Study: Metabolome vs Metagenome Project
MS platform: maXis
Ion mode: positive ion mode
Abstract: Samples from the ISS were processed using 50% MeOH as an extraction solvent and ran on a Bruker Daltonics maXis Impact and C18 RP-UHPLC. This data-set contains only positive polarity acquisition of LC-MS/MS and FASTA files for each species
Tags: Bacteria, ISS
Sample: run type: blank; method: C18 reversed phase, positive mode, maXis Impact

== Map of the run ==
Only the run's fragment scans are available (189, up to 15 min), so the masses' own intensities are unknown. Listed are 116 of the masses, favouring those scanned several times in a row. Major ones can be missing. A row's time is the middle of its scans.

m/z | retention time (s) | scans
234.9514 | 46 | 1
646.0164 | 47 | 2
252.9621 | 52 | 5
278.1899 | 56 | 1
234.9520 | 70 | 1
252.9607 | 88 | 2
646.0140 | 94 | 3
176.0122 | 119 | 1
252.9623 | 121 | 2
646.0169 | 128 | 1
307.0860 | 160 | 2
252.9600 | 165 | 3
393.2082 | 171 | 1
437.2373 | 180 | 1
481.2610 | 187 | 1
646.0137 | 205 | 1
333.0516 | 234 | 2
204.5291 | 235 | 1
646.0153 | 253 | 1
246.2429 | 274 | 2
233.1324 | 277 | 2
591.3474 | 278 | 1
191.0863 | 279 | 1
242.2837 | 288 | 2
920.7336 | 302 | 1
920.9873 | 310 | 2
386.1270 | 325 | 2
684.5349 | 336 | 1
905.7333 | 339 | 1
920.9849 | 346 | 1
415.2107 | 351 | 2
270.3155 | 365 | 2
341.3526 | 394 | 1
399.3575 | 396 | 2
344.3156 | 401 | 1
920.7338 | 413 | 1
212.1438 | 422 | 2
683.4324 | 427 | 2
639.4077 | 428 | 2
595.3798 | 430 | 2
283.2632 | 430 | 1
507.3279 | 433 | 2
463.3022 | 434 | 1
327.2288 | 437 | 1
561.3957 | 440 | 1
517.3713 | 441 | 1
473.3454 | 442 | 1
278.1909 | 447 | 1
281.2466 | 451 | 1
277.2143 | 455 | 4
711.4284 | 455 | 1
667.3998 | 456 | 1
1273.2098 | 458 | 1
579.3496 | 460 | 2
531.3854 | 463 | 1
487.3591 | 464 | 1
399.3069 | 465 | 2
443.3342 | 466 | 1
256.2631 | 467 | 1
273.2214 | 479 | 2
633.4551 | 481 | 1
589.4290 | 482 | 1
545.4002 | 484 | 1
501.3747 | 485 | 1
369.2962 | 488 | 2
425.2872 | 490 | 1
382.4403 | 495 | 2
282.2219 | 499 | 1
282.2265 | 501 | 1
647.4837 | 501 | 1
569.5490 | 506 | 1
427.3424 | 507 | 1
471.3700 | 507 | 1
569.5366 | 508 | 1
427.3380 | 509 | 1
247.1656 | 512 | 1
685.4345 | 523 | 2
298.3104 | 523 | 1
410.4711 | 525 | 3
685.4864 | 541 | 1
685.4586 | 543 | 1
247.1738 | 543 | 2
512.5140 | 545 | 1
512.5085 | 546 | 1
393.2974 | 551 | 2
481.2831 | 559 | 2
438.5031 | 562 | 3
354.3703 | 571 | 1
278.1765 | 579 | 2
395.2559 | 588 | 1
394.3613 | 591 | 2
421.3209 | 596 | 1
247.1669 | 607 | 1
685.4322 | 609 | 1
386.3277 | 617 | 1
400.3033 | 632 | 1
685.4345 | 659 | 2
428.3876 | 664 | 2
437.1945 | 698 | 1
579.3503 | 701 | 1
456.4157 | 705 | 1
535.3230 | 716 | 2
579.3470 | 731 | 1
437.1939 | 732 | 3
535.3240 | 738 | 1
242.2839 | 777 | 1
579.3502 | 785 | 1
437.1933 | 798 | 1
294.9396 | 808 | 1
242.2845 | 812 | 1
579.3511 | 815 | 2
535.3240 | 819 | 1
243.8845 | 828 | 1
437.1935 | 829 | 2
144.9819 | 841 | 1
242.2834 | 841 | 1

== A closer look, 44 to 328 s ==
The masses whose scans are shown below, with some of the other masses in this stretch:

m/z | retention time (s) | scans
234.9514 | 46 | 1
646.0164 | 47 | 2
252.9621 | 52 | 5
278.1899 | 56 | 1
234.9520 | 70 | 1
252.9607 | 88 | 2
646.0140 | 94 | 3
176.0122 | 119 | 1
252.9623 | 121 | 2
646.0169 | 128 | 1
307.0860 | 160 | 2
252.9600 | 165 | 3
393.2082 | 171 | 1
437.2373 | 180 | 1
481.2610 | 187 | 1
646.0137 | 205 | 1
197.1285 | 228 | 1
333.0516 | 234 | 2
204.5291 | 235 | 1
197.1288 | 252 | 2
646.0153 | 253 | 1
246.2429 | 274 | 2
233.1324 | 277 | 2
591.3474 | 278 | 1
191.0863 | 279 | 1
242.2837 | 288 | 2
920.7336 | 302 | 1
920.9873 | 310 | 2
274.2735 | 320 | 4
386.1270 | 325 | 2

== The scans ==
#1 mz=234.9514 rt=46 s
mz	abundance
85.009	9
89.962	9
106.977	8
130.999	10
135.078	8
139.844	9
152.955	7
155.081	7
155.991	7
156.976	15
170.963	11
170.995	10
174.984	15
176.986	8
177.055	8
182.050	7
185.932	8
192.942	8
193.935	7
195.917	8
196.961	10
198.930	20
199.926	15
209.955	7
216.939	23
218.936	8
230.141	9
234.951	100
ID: Reads as inorganic or metal-containing ion. (p = 0.65)

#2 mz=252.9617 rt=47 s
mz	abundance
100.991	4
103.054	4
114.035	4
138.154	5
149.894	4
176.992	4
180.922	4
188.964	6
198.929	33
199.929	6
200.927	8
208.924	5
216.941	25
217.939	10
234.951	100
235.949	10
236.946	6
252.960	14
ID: Reads as inorganic or metal-containing ion. (p = 0.80)

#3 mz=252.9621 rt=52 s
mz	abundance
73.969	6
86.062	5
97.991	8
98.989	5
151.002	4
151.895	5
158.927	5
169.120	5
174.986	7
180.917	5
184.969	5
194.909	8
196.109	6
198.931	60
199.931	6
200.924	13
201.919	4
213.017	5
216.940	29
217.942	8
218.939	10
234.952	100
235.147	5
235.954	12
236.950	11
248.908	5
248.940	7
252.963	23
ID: Reads as inorganic or metal-containing ion. (p = 0.65)

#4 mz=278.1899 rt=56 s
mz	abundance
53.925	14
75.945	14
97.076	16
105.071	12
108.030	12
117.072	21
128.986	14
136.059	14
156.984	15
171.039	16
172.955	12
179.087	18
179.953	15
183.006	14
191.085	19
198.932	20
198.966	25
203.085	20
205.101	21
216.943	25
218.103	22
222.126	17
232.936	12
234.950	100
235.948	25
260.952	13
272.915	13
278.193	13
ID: Precursor loses C4H8 to 222.126. Low-mass fragments fit 105.071 C8H9+.

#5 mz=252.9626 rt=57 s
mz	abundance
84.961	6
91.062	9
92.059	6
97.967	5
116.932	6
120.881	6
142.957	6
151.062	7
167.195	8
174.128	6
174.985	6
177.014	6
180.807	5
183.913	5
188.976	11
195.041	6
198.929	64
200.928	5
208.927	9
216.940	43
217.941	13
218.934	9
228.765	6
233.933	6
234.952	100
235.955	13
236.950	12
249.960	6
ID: Reads as inorganic or metal-containing ion. (p = 0.65)

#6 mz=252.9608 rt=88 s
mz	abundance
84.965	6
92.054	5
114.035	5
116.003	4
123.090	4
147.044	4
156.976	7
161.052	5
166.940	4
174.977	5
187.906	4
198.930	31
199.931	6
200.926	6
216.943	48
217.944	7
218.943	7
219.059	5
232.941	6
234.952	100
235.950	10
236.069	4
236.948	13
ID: Reads as inorganic or metal-containing ion. (p = 0.80)

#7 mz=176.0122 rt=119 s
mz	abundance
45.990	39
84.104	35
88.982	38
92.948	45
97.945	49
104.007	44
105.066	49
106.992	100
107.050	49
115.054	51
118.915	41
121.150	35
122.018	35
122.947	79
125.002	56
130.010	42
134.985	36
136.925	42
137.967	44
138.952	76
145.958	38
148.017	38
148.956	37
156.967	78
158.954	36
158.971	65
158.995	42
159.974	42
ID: Precursor loses CO to 148.017.

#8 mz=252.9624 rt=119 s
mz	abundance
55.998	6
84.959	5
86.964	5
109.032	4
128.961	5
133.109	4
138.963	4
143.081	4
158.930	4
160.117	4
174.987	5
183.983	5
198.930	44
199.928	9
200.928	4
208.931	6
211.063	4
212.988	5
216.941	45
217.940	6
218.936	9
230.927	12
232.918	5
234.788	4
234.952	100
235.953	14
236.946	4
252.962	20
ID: Reads as inorganic or metal-containing ion. (p = 0.80)

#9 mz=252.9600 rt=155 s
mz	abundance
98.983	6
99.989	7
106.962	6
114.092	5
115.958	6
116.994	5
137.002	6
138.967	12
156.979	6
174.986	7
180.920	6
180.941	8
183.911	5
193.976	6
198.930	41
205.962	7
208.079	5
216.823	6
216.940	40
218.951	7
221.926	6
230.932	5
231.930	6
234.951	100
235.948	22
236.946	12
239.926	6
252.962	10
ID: Reads as inorganic or metal-containing ion. (p = 0.65)

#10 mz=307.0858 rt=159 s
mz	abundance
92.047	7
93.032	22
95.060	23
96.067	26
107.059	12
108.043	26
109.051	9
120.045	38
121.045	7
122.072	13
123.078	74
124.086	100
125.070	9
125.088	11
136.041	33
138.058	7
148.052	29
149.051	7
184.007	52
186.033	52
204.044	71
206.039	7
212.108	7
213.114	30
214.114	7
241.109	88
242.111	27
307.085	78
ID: [M+H]+ of C13H14N4O3S, probably Cc1cc(C)nc(NS(=O)(=O)c2ccc(NC=O)cc2)n1. (p = 0.71). Likely class: Benzene and substituted derivatives.
Structure candidates for C13H14N4O3S [M+H]+, most likely first:
  Cc1cc(C)nc(NS(=O)(=O)c2ccc(NC=O)cc2)n1, p=0.71
  something else, p=0.29
Peak formulas, by exact mass:
  93.032 = C4H3N3+•
  95.060 = C5H7N2+
  108.043 = C4H4N4+•
  109.051 = C4H5N4+
  120.045 = C7H6NO+ (piece *c1ccc(NC=O)cc1)
  122.072 = C6H8N3+ (piece *Nc1nc(C)cc(C)n1)
  123.078 = C6H9N3+•
  124.086 = C6H10N3+ (piece *Nc1nc(C)cc(C)n1)
  125.070 = C6H9N2O+
  148.052 = C9H8O2+•
  186.033 = C6H8N3O2S+ (piece *S(=O)(=O)Nc1nc(C)cc(C)n1)
  204.044 = C6H10N3O3S+
  206.039 = C9H8N3OS+
  213.114 = C12H13N4+
  241.109 = C13H13N4O+
  307.085 = precursor

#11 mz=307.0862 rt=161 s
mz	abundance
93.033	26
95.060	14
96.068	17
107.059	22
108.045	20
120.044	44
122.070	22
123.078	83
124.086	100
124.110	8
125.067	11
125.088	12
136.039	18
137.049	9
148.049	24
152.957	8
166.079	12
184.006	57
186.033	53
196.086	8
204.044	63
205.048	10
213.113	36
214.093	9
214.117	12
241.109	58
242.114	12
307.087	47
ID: Tentatively Cc1cc(C)nc(NS(=O)(=O)c2ccc(NC=O)cc2)n1 (C13H14N4O3S, [M+H]+). (p = 0.70). Likely class: Benzene and substituted derivatives.
Structure candidates for C13H14N4O3S [M+H]+, most likely first:
  Cc1cc(C)nc(NS(=O)(=O)c2ccc(NC=O)cc2)n1, p=0.70
  something else, p=0.30
Peak formulas, by exact mass:
  93.033 = C6H5O+
  95.060 = C5H7N2+
  107.059 = C6H7N2+
  108.045 = C6H6NO+
  120.044 = C7H6NO+
  122.070 = C6H8N3+
  123.078 = C6H9N3+•
  124.086 = C6H10N3+
  136.039 = C7H6NO2+
  148.049 = C7H6N3O+
  184.006 = C7H6NO3S+
  186.033 = C6H8N3O2S+
  196.086 = C12H10N3+
  204.044 = C6H10N3O3S+
  213.113 = C12H13N4+
  241.109 = C13H13N4O+
  307.087 = precursor

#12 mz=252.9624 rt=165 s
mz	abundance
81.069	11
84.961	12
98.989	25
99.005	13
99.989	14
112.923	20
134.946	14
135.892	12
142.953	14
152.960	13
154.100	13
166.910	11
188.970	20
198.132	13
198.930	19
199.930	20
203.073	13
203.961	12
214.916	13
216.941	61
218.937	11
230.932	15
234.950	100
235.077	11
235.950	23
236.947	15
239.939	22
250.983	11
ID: Precursor loses 2 H2O to 216.941, 3 H2O to 198.930.

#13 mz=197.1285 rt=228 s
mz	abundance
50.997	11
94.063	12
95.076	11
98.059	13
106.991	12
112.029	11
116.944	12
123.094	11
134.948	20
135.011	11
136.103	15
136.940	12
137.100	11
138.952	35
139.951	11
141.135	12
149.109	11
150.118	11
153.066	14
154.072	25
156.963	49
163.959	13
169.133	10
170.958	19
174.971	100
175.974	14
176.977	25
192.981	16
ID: Tentative composition C10H17N2O2+. Some main peaks are unassigned, so the spectrum may be mixed.

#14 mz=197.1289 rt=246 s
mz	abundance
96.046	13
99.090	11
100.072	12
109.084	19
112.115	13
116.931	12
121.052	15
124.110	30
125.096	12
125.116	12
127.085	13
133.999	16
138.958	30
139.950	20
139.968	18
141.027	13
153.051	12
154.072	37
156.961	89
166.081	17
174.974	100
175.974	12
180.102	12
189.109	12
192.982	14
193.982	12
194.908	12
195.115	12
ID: Tentative composition C10H17N2O2+. Some main peaks are unassigned, so the spectrum may be mixed.

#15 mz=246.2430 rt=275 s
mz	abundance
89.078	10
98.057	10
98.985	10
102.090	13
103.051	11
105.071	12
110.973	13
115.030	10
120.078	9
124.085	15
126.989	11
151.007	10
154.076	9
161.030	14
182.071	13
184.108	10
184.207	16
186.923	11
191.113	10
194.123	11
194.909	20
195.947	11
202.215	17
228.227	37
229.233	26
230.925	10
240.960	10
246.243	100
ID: Tentative composition C14H32NO2+. Some main peaks are unassigned, so the spectrum may be mixed.

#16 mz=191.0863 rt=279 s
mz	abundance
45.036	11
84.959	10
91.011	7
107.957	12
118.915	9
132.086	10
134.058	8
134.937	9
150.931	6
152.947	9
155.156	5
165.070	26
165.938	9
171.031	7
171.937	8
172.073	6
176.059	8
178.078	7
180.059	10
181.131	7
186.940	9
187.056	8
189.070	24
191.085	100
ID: Ion formula C15H11+; adduct and structure open. Possibly formed in the source.

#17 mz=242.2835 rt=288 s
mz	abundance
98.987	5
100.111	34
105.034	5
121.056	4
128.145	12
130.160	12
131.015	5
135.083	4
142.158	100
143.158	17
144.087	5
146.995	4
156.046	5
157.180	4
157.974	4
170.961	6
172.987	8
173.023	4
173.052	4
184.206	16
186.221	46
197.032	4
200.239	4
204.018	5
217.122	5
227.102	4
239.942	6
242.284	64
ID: Ion formula C16H36N+; adduct and structure open. (p = 0.98). Likely class: Organonitrogen compounds. This scan alone may not settle the call.
Peak formulas, by exact mass:
  100.111 = C6H14N+
  142.158 = C9H20N+
  184.206 = C12H26N+
  186.221 = C12H28N+
  242.284 = precursor

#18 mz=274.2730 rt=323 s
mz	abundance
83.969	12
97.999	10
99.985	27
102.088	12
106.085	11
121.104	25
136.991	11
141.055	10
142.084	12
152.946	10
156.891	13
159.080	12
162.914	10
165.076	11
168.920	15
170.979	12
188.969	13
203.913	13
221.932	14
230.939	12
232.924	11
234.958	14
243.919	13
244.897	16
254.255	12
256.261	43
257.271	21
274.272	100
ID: Tentative composition C16H36NO2+. This scan alone may not settle the call. Some main peaks are unassigned, so the spectrum may be mixed.

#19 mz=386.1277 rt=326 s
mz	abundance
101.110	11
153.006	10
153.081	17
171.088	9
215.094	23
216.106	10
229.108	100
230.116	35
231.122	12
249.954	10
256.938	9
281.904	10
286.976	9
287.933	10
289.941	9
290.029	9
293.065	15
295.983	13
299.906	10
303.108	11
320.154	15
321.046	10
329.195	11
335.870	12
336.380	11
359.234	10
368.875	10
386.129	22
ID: C18H20N5O3S+; most likely C18H19N5O3S as [M+H]+. No structure assigned. This scan alone may not settle the call. (p = 0.75).
Peak formulas, by exact mass:
  171.088 = C6H11N4O2+
  215.094 = C13H13NO2+•
  229.108 = C12H13N4O+
  293.065 = C15H9N4O3+
  386.129 = precursor

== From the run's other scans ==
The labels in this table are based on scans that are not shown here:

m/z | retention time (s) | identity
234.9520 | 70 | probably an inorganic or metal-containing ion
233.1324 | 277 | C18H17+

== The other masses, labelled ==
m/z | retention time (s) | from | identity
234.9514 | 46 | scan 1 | probably an inorganic or metal-containing ion
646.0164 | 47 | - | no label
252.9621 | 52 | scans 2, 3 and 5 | probably an inorganic or metal-containing ion
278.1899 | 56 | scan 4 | no label
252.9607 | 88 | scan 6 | probably an inorganic or metal-containing ion
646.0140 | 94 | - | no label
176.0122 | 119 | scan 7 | no label
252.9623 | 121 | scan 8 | probably an inorganic or metal-containing ion
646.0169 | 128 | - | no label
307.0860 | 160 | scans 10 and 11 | likely Cc1cc(C)nc(NS(=O)(=O)c2ccc(NC=O)cc2)n1, C13H14N4O3S [M+H]+
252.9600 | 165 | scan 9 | probably an inorganic or metal-containing ion
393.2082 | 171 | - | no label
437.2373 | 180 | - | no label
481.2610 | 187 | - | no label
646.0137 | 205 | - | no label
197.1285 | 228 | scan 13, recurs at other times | tentatively C10H17N2O2+ (the spectrum may be mixed) (perhaps background, or a peak's tail)
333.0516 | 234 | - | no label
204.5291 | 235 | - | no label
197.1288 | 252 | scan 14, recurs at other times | tentatively C10H17N2O2+ (the spectrum may be mixed) (perhaps background, or a peak's tail)
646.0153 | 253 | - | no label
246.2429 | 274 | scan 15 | tentatively C14H32NO2+ (the spectrum may be mixed)
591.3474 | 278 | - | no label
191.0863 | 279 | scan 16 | probably C15H11+
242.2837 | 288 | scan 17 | probably C16H36N+
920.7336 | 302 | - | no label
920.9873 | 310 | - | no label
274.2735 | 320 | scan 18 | tentatively C16H36NO2+ (the spectrum may be mixed)
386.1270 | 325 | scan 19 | probably C18H19N5O3S [M+H]+